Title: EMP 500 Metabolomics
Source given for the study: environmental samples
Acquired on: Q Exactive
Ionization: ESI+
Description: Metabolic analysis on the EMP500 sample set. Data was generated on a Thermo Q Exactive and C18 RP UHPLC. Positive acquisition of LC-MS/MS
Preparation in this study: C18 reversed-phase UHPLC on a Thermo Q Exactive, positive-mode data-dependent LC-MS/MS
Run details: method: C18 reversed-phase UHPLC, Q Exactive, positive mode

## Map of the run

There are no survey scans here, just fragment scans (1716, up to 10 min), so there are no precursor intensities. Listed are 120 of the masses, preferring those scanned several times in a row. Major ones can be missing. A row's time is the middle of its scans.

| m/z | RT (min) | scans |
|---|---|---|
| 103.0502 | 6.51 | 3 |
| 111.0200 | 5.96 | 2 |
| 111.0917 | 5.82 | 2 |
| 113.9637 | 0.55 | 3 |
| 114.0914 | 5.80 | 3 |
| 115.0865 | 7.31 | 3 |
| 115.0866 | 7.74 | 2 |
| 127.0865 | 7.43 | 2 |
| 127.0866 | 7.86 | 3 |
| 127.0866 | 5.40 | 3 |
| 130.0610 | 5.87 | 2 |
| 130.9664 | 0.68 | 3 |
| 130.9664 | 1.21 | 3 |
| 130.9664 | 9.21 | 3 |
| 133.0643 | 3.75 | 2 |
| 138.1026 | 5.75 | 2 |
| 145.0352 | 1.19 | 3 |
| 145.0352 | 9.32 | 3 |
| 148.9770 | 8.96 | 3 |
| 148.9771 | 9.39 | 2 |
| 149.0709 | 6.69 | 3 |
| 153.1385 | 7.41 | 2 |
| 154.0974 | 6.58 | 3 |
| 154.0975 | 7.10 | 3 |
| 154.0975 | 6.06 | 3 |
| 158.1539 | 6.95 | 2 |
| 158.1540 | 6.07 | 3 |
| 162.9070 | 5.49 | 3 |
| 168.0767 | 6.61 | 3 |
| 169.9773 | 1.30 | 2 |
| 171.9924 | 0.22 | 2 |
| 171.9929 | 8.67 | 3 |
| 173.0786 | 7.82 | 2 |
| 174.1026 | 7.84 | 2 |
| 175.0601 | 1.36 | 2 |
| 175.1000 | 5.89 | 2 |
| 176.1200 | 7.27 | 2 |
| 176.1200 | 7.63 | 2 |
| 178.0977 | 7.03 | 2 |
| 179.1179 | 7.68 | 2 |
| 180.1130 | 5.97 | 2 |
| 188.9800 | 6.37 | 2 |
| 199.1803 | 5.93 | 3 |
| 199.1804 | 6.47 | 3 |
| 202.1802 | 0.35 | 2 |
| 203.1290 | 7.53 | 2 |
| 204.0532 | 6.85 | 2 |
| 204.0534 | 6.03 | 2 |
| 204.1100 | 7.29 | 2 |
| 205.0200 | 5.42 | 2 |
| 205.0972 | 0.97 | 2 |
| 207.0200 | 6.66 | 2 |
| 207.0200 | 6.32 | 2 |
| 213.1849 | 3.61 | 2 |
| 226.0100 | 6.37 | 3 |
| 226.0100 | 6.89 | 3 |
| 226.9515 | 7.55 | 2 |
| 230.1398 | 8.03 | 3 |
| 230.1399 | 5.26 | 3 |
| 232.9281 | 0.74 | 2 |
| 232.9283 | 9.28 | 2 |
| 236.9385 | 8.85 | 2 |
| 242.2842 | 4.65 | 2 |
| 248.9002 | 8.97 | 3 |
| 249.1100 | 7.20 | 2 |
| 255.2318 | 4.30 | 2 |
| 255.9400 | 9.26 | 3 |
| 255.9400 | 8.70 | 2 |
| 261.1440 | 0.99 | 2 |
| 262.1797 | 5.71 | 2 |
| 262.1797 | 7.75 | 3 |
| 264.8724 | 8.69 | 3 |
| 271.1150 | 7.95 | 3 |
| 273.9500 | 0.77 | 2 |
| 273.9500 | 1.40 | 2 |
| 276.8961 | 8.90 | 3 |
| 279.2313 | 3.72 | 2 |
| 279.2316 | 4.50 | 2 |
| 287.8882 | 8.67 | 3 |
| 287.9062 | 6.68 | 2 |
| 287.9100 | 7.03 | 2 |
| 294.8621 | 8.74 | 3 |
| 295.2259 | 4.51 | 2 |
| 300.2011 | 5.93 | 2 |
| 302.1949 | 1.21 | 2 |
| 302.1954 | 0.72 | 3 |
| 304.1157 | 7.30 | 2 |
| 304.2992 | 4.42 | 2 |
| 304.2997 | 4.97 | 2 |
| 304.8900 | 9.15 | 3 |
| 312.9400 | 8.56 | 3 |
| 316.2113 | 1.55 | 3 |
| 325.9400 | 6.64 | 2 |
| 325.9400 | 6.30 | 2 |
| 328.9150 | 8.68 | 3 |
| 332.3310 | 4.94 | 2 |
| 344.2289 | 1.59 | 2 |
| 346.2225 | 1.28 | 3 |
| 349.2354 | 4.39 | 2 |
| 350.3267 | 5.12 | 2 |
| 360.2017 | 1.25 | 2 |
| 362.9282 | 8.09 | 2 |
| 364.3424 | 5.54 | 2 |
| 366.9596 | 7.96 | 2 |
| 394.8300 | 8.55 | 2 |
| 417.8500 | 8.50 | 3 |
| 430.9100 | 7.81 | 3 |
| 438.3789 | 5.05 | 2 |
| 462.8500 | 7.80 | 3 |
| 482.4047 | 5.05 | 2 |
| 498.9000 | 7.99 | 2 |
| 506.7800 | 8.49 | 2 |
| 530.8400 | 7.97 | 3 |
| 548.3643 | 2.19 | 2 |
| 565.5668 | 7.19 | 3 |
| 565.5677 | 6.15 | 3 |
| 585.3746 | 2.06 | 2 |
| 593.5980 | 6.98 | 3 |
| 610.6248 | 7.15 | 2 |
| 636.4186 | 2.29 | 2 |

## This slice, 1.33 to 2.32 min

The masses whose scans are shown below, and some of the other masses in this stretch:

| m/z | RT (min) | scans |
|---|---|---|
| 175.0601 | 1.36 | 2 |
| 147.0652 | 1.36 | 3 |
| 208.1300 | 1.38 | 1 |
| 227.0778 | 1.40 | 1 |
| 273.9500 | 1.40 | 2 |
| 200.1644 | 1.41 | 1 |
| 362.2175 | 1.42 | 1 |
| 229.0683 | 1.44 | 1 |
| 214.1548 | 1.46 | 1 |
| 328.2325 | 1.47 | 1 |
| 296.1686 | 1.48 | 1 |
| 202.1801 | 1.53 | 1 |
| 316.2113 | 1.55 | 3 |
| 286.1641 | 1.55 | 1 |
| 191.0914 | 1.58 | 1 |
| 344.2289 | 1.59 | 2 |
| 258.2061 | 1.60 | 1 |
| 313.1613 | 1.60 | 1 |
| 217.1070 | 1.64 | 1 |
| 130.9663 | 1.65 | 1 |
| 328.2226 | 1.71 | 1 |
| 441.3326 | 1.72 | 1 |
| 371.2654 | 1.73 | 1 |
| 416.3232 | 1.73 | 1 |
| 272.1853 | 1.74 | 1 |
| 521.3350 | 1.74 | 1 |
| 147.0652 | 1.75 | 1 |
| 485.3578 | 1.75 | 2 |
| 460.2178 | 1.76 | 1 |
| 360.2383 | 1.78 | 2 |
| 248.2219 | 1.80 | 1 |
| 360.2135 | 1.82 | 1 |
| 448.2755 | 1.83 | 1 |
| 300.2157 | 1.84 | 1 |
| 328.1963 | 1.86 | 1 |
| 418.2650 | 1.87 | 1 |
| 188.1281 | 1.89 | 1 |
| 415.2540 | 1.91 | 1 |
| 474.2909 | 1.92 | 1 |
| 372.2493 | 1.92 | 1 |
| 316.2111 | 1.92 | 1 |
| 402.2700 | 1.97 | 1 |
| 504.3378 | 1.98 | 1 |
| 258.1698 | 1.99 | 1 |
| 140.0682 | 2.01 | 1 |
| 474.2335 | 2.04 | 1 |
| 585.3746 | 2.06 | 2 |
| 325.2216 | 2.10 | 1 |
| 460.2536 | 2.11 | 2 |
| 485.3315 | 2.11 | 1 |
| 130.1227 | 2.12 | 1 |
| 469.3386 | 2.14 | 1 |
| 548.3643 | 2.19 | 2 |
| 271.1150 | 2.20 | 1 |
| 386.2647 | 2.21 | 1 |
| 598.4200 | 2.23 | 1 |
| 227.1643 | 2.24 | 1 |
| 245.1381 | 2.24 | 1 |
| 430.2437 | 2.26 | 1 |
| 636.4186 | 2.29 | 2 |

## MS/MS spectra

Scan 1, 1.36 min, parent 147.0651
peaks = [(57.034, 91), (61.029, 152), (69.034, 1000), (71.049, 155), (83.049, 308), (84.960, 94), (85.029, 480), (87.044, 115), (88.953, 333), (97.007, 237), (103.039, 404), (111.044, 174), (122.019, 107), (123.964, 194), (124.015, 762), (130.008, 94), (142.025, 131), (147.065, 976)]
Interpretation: Ion formula C6H11O4+; adduct and structure open.
Assigned peaks:
- 147.065 precursor
- 111.044 C6H7O2+ (2 H2O lost)
- 103.039 C4H7O3+ (C2H4O lost)
- 87.044 C4H7O2+ (C2H4O2 lost)
- 85.029 C4H5O2+ (C2H6O2 lost)
- 83.049 C5H7O+ (CH2O2 + H2O lost)
- 71.049 C4H7O+ (C2H4O3 lost)
- 69.034 C4H5O+ (C2H6O3 lost)
- 61.029 C2H5O2+ (C4H6O2 lost)
- 57.034 C3H5O+ (C3H6O3 lost)

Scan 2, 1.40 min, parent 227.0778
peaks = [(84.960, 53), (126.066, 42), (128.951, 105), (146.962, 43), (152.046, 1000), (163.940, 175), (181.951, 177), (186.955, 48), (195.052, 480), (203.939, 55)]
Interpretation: Tentative composition C11H12N2NaO2+. Another ion of the same compound would help confirm this. Much of the strong signal is not assigned to this ion.

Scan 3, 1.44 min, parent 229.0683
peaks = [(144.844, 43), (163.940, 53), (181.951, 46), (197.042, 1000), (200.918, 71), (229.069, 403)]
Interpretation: Tentative composition C8H14NaO6+. This spectrum alone may not be enough to confirm it.
Assigned peaks:
- 229.069 precursor
- 197.042 C7H10NaO5+ (CH4O lost)

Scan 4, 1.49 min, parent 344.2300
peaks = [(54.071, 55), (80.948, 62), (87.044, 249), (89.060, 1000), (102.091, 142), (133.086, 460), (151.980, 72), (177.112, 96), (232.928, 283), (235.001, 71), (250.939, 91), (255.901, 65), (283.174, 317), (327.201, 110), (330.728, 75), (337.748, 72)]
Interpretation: Best structure, with high confidence: heptaethylene glycol, OCCOCCOCCOCCOCCOCCOCCO (C14H30O8, [M+NH4]+). Likely class: Organooxygen compounds.
Possible structures for C14H30O8 [M+NH4]+ (probability):
- heptaethylene glycol, OCCOCCOCCOCCOCCOCCOCCO 90%
- other 10%
Assigned peaks:
- 327.201 C14H31O8+ (NH3 lost)
- 283.174 C12H27O7+ (piece *OCCOCCOCCOCCOCCOCCO)
- 177.112 C8H17O4+ (piece *CCOCCOCCOCCO)
- 133.086 C6H13O3+ (piece *CCOCCOCCO)
- 89.060 C4H9O2+ (piece *CCOCCO)
- 87.044 C4H7O2+

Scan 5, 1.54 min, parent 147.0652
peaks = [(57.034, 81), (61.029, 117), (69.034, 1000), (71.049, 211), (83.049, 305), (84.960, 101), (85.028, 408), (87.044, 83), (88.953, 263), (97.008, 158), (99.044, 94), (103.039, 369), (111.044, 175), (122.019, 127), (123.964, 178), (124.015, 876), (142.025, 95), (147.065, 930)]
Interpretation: Ion formula C6H11O4+; adduct and structure open.
Possible structures (probability):
- Isosorbide, OC1COC2C(O)COC12 as [M+H]+ 21%
- 1,5-anhydro-glucitol, OCC1OCC(O)C(O)C1O as [M+H-H2O]+ 8%
- Arabino-2-deoxyhexose, OCC1OC(O)CC(O)C1O as [M+H-H2O]+ 7%
- 2-[(1R)-1,2-dihydroxyethyl]oxolane-3,4-diol, OCC(O)C1OCC(O)C1O as [M+H-H2O]+ 5%
- 5-[(1R)-1,2-dihydroxyethyl]oxolane-2,4-diol, OCC(O)C1OC(O)CC1O as [M+H-H2O]+ 3%
- other 56%
Assigned peaks:
- 147.065 precursor
- 111.044 C6H7O2+ (2 H2O lost)
- 103.039 C4H7O3+ (C2H4O lost)
- 99.044 C5H7O2+ (CH4O2 lost)
- 87.044 C4H7O2+ (C2H4O2 lost)
- 85.028 C4H5O2+ (C2H6O2 lost)
- 83.049 C5H7O+ (CH2O2 + H2O lost)
- 71.049 C4H7O+ (C2H4O3 lost)
- 69.034 C4H5O+ (C2H6O3 lost)
- 61.029 C2H5O2+ (C4H6O2 lost)
- 57.034 C3H5O+ (C3H6O3 lost)

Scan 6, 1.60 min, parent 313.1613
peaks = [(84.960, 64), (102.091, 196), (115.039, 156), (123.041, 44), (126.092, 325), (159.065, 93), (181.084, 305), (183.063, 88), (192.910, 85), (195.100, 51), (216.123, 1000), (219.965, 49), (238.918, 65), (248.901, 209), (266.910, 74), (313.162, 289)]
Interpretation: Tentative composition C14H26NaO6+. This scan alone may not settle the call. Much of the strong signal is not assigned to this ion.

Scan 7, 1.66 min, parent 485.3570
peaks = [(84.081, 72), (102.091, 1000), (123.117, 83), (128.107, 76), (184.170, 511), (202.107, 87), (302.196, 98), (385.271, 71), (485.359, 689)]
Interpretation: Likely formula C26H48N2O6 ([M+H]+, ion C26H49N2O6+). Likely class: Piperidines.
Possible structures for C26H48N2O6 [M+H]+ (probability):
- CC1(C)CC(OC(=O)CCC(=O)OC2CC(C)(C)N(CCO)C(C)(C)C2)CC(C)(C)N1CCO 49%
- CCON1C(C)(C)CC(OC(=O)CCC(=O)OC2CC(C)(C)N(OCC)C(C)(C)C2)CC1(C)C 5%
- other 46%
Assigned peaks:
- 485.359 precursor
- 385.271 C20H37N2O5+
- 302.196 C15H28NO5+
- 202.107 C9H16NO4+
- 184.170 C11H22NO+
- 128.107 C7H14NO+
- 123.117 C9H15+
- 102.091 C5H12NO+
- 84.081 C5H10N+

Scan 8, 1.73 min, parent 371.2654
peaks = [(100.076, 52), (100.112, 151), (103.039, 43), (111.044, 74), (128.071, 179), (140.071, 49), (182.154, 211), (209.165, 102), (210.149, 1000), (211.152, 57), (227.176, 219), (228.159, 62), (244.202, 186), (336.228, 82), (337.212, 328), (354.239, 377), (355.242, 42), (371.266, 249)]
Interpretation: [M+H]+ of C18H34N4O4, probably N'-[6-[(6-amino-6-oxohexanoyl)amino]hexyl]hexanediamide, NC(=O)CCCCC(=O)NCCCCCCNC(=O)CCCCC(N)=O.
Possible structures for C18H34N4O4 [M+H]+ (probability):
- N'-[6-[(6-amino-6-oxohexanoyl)amino]hexyl]hexanediamide, NC(=O)CCCCC(=O)NCCCCCCNC(=O)CCCCC(N)=O 76%
- other 24%
Assigned peaks:
- 371.266 precursor
- 354.239 C18H32N3O4+ (NH3 lost)
- 336.228 C18H30N3O3+ (H2O + NH3 lost)
- 244.202 C12H26N3O2+ (piece *NCCCCCCNC(=O)CCCCC(N)=O)
- 228.159 C12H22NO3+
- 227.176 C12H23N2O2+ (piece *CCCCCCNC(=O)CCCCC(N)=O)
- 210.149 C12H20NO2+
- 209.165 C12H21N2O+
- 182.154 C11H20NO+
- 140.071 C7H10NO2+
- 128.071 C6H10NO2+ (piece *C(=O)CCCCC(N)=O)
- 111.044 C6H7O2+
- 103.039 C4H7O3+
- 100.112 C6H14N+
- 100.076 C5H10NO+ (piece *CCCCC(N)=O)

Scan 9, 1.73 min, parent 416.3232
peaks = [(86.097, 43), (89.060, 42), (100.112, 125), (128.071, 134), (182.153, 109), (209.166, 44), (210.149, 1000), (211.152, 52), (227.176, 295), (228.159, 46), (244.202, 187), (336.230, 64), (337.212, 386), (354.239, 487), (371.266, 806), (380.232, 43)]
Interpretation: Precursor loses C2H7N to 371.266. Low-mass fragments fit 100.112 C6H14N+.

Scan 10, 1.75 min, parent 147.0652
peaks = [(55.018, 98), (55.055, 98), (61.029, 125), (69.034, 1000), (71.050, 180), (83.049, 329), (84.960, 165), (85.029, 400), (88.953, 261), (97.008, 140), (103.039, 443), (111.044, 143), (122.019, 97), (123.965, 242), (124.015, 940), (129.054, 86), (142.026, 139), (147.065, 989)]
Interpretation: Ion formula C6H11O4+; adduct and structure open.
Possible structures (probability):
- Isosorbide, OC1COC2C(O)COC12 as [M+H]+ 21%
- 1,5-anhydro-glucitol, OCC1OCC(O)C(O)C1O as [M+H-H2O]+ 8%
- Arabino-2-deoxyhexose, OCC1OC(O)CC(O)C1O as [M+H-H2O]+ 7%
- 2-[(1R)-1,2-dihydroxyethyl]oxolane-3,4-diol, OCC(O)C1OCC(O)C1O as [M+H-H2O]+ 5%
- 5-[(1R)-1,2-dihydroxyethyl]oxolane-2,4-diol, OCC(O)C1OC(O)CC1O as [M+H-H2O]+ 3%
- other 56%
Assigned peaks:
- 147.065 precursor
- 129.054 C6H9O3+ (H2O lost)
- 111.044 C6H7O2+ (2 H2O lost)
- 103.039 C4H7O3+ (C2H4O lost)
- 85.029 C4H5O2+ (C2H6O2 lost)
- 83.049 C5H7O+ (CH2O2 + H2O lost)
- 71.050 C4H7O+ (C2H4O3 lost)
- 69.034 C4H5O+ (C2H6O3 lost)
- 61.029 C2H5O2+ (C4H6O2 lost)
- 55.055 C4H7+ (C2H4O4 lost)
- 55.018 C3H3O+ (C3H8O3 lost)

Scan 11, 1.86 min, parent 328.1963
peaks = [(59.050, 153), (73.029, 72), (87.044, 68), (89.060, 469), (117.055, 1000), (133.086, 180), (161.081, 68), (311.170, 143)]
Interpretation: Likely formula C13H26O8 ([M+NH4]+, ion C13H30NO8+).
Possible structures for C13H26O8 [M+NH4]+ (probability):
- O=COCCOCCOCCOCCOCCOCCO 45%
- COC(=O)COCCOCCOCCOCCOCCO 11%
- other 44%
Assigned peaks:
- 311.170 C13H27O8+ (NH3 lost)
- 161.081 C7H13O4+
- 133.086 C6H13O3+
- 117.055 C5H9O3+
- 89.060 C4H9O2+
- 87.044 C4H7O2+
- 73.029 C3H5O2+
- 59.050 C3H7O+

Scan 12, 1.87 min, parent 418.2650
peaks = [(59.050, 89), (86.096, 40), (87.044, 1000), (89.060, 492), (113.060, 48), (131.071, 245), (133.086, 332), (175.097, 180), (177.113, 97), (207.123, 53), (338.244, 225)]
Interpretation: Likely formula C17H36O10 ([M+NH4]+, ion C17H40NO10+).
Assigned peaks:
- 207.123 C9H19O5+
- 177.113 C8H17O4+
- 175.097 C8H15O4+
- 133.086 C6H13O3+
- 131.071 C6H11O3+
- 113.060 C6H9O2+
- 89.060 C4H9O2+
- 87.044 C4H7O2+
- 59.050 C3H7O+

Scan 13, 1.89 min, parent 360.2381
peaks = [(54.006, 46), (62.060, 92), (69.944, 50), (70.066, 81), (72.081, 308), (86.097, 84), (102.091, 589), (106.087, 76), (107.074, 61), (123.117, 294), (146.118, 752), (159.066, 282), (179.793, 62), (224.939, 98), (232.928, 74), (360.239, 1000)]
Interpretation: Likely formula C18H33NO6 ([M+H]+, ion C18H34NO6+).
Possible structures for C18H33NO6 [M+H]+ (probability):
- COC(=O)CCC(=O)OC1CC(C)(C)N(OCC(C)(C)O)C(C)(C)C1 4%
- CC(C)(O)CON1C(C)(C)CC(OC(=O)CCCC(=O)O)CC1(C)C 3%
- CC1(C)CC(O)CC(C)(C)N1CCOCCOC(=O)CCCC(=O)O (in silico) 3%
- other 90%
Assigned peaks:
- 360.239 precursor
- 159.066 C7H11O4+
- 146.118 C7H16NO2+
- 123.117 C9H15+
- 106.087 C4H12NO2+
- 102.091 C5H12NO+
- 86.097 C5H12N+
- 72.081 C4H10N+
- 70.066 C4H8N+
- 62.060 C2H8NO+

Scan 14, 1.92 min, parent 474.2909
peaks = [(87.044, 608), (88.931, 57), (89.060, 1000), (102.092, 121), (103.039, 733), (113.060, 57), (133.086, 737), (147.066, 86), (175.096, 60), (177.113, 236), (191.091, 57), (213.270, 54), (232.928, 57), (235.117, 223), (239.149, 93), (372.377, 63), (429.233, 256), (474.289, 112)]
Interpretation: Likely formula C20H40O11 ([M+NH4]+, ion C20H44NO11+).
Possible structures for C20H40O11 [M+NH4]+ (probability):
- CCOC(=O)COCCOCCOCCOCCOCCOCCOCCOCCO (in silico) 19%
- other 81%
Assigned peaks:
- 474.289 precursor
- 429.233 C18H37O11+ (C2H7N lost)
- 239.149 C10H23O6+
- 235.117 C10H19O6+
- 191.091 C8H15O5+
- 177.113 C8H17O4+
- 175.096 C8H15O4+
- 147.066 C6H11O4+
- 133.086 C6H13O3+
- 113.060 C6H9O2+
- 103.039 C4H7O3+
- 89.060 C4H9O2+
- 87.044 C4H7O2+

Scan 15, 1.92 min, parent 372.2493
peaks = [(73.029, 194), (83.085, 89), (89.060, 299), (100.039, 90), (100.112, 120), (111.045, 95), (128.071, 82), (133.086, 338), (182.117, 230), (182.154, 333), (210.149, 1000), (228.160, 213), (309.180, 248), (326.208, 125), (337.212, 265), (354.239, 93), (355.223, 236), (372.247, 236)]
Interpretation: Likely formula C18H33N3O5 ([M+H]+, ion C18H34N3O5+). Likely class: Fatty Acyls.
Possible structures for C18H33N3O5 [M+H]+ (probability):
- NC(=O)CCCCC(=O)NCCCCCCNC(=O)CCCCC(=O)O (in silico) 12%
- other 88%
Assigned peaks:
- 372.247 precursor
- 355.223 C18H31N2O5+ (NH3 lost)
- 354.239 C18H32N3O4+ (H2O lost)
- 337.212 C18H29N2O4+ (H2O + NH3 lost)
- 326.208 C16H28N3O4+ (C2H6O lost)
- 309.180 C16H25N2O4+
- 228.160 C12H22NO3+
- 210.149 C12H20NO2+
- 182.154 C11H20NO+
- 182.117 C10H16NO2+
- 128.071 C6H10NO2+
- 111.045 C6H7O2+
- 100.112 C6H14N+
- 100.039 C4H6NO2+
- 83.085 C6H11+
- 73.029 C3H5O2+

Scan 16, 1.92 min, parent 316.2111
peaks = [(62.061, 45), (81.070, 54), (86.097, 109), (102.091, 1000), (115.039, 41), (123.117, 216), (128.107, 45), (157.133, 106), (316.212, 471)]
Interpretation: Likely formula C16H29NO5 ([M+H]+, ion C16H30NO5+).
Possible structures for C16H29NO5 [M+H]+ (probability):
- COC(=O)CCC(=O)OCCN1C(C)(C)CC(O)CC1(C)C 10%
- CC1(C)CC(OC(=O)CCCC(=O)O)CC(C)(C)N1CCO (in silico) 4%
- COC(=O)CCC(=O)OC1CC(C)(C)N(CCO)C(C)(C)C1 (in silico) 4%
- other 82%
Assigned peaks:
- 316.212 precursor
- 128.107 C7H14NO+
- 123.117 C9H15+
- 115.039 C5H7O3+
- 102.091 C5H12NO+
- 86.097 C5H12N+
- 81.070 C6H9+
- 62.061 C2H8NO+

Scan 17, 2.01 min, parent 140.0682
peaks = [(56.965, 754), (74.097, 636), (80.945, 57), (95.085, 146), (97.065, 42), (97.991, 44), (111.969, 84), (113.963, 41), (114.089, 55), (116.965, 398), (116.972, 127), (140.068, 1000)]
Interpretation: No annotation.

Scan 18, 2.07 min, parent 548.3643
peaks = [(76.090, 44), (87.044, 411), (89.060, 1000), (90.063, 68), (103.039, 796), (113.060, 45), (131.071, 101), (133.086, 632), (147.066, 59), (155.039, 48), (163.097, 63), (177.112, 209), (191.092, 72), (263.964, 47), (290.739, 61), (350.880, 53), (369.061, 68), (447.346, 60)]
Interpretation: Likely formula C24H50O12 ([M+NH4]+, ion C24H54NO12+). Likely class: Organooxygen compounds.
Assigned peaks:
- 191.092 C8H15O5+
- 177.112 C8H17O4+
- 163.097 C7H15O4+
- 147.066 C6H11O4+
- 133.086 C6H13O3+
- 131.071 C6H11O3+
- 113.060 C6H9O2+
- 103.039 C4H7O3+
- 89.060 C4H9O2+
- 87.044 C4H7O2+

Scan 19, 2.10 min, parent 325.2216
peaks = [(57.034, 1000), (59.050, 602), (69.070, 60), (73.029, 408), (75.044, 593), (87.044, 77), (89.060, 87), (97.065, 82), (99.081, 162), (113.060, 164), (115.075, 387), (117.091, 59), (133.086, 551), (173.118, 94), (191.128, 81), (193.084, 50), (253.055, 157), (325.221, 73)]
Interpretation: Likely formula C15H32O7 ([M+H]+, ion C15H33O7+).
Possible structures for C15H32O7 [M+H]+ (probability):
- CC(O)COCC(COCC(C)OCC(C)O)OCC(C)O 12%
- CC(O)COC(C)COCC(O)COC(C)COC(C)CO 5%
- other 83%
Assigned peaks:
- 325.221 precursor
- 191.128 C9H19O4+
- 173.118 C9H17O3+
- 133.086 C6H13O3+
- 117.091 C6H13O2+
- 115.075 C6H11O2+
- 113.060 C6H9O2+
- 99.081 C6H11O+
- 97.065 C6H9O+
- 89.060 C4H9O2+
- 87.044 C4H7O2+
- 75.044 C3H7O2+
- 73.029 C3H5O2+
- 69.070 C5H9+
- 59.050 C3H7O+
- 57.034 C3H5O+

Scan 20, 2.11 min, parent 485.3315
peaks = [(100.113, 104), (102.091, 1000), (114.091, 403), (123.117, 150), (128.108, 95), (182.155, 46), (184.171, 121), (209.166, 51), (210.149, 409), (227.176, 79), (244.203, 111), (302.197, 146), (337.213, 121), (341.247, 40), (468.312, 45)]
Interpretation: Tentative composition C24H45N4O6+. This spectrum alone may not be enough to confirm it.
Assigned peaks:
- 337.213 C18H29N2O4+
- 302.197 C15H28NO5+
- 227.176 C12H23N2O2+
- 210.149 C12H20NO2+
- 209.166 C12H21N2O+
- 184.171 C11H22NO+
- 182.155 C11H20NO+
- 128.108 C7H14NO+
- 123.117 C9H15+
- 114.091 C6H12NO+
- 102.091 C5H12NO+
- 100.113 C6H14N+

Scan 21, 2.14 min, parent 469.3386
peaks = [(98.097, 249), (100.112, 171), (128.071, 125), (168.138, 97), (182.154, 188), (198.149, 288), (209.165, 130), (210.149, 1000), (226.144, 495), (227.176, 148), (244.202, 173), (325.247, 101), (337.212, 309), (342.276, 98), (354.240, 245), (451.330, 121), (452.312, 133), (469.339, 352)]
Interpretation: Likely formula C24H44N4O5 ([M+H]+, ion C24H45N4O5+). Likely class: Fatty Acyls.
Assigned peaks:
- 469.339 precursor
- 452.312 C24H42N3O5+ (NH3 lost)
- 451.330 C24H43N4O4+ (H2O lost)
- 354.240 C18H32N3O4+
- 342.276 C18H36N3O3+
- 337.212 C18H29N2O4+
- 325.247 C18H33N2O3+
- 244.202 C12H26N3O2+
- 227.176 C12H23N2O2+
- 226.144 C12H20NO3+
- 210.149 C12H20NO2+
- 209.165 C12H21N2O+
- 198.149 C11H20NO2+
- 182.154 C11H20NO+
- 168.138 C10H18NO+
- 128.071 C6H10NO2+
- 100.112 C6H14N+
- 98.097 C6H12N+

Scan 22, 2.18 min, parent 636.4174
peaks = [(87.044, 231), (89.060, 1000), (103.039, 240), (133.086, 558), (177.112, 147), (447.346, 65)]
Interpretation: Likely formula C28H58O14 ([M+NH4]+, ion C28H62NO14+). Likely class: Organooxygen compounds.
Possible structures for C28H58O14 [M+NH4]+ (probability):
- CCOCCOCCOCCOCCOCCOCCOCCOCCOCCOCCOCCOCCOCCO 19%
- OCCOCCOCCOCCOCCOCCOCCCCOCCOCCOCCOCCOCCOCCO (in silico) 13%
- other 68%
Assigned peaks:
- 177.112 C8H17O4+
- 133.086 C6H13O3+
- 103.039 C4H7O3+
- 89.060 C4H9O2+
- 87.044 C4H7O2+

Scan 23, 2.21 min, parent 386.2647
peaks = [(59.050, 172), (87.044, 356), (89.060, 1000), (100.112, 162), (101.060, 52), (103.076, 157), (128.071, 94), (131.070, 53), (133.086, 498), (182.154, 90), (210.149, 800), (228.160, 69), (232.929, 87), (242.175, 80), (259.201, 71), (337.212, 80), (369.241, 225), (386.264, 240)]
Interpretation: Ion formula C19H36N3O5+; adduct and structure open.
Assigned peaks:
- 386.264 precursor
- 369.241 C19H33N2O5+ (NH3 lost)
- 337.212 C18H29N2O4+
- 259.201 C13H27N2O3+
- 242.175 C13H24NO3+
- 228.160 C12H22NO3+
- 210.149 C12H20NO2+
- 182.154 C11H20NO+
- 131.070 C6H11O3+
- 128.071 C6H10NO2+
- 103.076 C5H11O2+
- 101.060 C5H9O2+
- 100.112 C6H14N+
- 87.044 C4H7O2+
- 59.050 C3H7O+

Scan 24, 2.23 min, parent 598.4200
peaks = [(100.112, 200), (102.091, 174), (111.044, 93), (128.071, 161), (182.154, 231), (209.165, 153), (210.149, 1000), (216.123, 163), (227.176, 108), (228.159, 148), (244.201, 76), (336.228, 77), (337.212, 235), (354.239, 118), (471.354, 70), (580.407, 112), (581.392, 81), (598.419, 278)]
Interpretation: Likely formula C30H55N5O7 ([M+H]+, ion C30H56N5O7+).
Assigned peaks:
- 598.419 precursor
- 581.392 C30H53N4O7+ (NH3 lost)
- 580.407 C30H54N5O6+ (H2O lost)
- 471.354 C24H47N4O5+
- 354.239 C18H32N3O4+
- 337.212 C18H29N2O4+
- 336.228 C18H30N3O3+
- 244.201 C12H26N3O2+
- 228.159 C12H22NO3+
- 227.176 C12H23N2O2+
- 210.149 C12H20NO2+
- 209.165 C12H21N2O+
- 182.154 C11H20NO+
- 128.071 C6H10NO2+
- 111.044 C6H7O2+
- 102.091 C5H12NO+
- 100.112 C6H14N+

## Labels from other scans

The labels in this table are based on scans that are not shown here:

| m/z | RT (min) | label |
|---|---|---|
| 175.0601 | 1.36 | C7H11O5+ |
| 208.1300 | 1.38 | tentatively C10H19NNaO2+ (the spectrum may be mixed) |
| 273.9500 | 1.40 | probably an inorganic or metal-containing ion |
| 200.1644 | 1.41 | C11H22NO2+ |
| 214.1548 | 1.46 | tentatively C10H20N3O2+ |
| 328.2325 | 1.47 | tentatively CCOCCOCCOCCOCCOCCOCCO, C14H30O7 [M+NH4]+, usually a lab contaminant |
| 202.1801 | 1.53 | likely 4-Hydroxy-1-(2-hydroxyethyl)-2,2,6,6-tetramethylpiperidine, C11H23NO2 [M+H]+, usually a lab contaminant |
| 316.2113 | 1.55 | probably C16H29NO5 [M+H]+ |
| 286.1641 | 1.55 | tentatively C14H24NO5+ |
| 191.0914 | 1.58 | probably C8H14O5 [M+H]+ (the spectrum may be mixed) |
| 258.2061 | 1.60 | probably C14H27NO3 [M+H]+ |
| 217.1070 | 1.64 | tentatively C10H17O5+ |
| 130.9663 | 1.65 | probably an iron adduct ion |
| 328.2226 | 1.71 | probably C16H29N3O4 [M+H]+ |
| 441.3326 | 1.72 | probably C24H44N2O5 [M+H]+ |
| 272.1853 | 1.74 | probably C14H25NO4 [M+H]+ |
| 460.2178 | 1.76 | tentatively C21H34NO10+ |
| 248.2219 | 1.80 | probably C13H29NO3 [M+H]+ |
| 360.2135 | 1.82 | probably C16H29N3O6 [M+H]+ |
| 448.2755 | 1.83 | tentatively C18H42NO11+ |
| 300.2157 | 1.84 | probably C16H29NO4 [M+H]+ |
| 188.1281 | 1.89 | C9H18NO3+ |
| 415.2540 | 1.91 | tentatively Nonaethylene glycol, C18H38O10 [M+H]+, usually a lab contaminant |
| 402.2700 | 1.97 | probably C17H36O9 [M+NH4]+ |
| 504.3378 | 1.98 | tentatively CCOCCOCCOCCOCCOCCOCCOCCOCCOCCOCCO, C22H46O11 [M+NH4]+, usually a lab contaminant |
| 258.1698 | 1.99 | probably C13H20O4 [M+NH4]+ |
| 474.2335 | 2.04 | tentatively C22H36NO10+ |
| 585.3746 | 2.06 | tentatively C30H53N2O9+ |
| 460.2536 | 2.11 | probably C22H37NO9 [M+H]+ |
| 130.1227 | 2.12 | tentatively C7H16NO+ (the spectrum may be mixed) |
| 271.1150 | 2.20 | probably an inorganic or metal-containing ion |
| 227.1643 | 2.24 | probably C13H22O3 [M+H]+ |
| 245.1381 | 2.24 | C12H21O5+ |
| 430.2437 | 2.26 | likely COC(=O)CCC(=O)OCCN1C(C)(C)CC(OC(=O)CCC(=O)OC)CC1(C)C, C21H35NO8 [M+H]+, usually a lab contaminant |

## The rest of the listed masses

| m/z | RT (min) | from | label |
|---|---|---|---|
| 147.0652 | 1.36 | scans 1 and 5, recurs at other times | C6H11O4+ (perhaps background, or a peak's tail) |
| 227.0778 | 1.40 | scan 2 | tentatively C11H12N2NaO2+ (the spectrum may be mixed) |
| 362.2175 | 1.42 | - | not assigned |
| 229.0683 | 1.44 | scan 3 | tentatively C8H14NaO6+ |
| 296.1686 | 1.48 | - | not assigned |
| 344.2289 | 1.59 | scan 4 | heptaethylene glycol, C14H30O8 [M+NH4]+, usually a lab contaminant |
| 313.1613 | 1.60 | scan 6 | tentatively C14H26NaO6+ (the spectrum may be mixed) |
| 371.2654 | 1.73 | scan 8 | likely N'-[6-[(6-amino-6-oxohexanoyl)amino]hexyl]hexanediamide, C18H34N4O4 [M+H]+, usually a lab contaminant |
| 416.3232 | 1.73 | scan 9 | not assigned |
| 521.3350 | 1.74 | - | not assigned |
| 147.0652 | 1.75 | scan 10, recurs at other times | C6H11O4+ (perhaps background, or a peak's tail) |
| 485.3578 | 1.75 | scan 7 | probably C26H48N2O6 [M+H]+ |
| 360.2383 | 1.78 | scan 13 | probably C18H33NO6 [M+H]+ |
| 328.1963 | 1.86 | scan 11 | probably C13H26O8 [M+NH4]+ |
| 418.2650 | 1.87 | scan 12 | probably C17H36O10 [M+NH4]+ |
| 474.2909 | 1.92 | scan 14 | probably C20H40O11 [M+NH4]+ |
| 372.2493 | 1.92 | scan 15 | probably C18H33N3O5 [M+H]+ |
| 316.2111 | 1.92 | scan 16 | probably C16H29NO5 [M+H]+ |
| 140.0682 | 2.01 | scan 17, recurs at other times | not assigned (perhaps background, or a peak's tail) |
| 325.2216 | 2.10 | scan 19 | probably C15H32O7 [M+H]+ |
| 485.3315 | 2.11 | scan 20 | tentatively C24H45N4O6+ |
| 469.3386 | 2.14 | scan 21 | probably C24H44N4O5 [M+H]+ |
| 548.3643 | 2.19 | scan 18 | probably C24H50O12 [M+NH4]+, in a PEG-type series, so probably a contaminant |
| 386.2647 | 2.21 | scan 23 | C19H36N3O5+ |
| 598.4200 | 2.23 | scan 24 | probably C30H55N5O7 [M+H]+ |
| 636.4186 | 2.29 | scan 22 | probably C28H58O14 [M+NH4]+, in a PEG-type series, so probably a contaminant |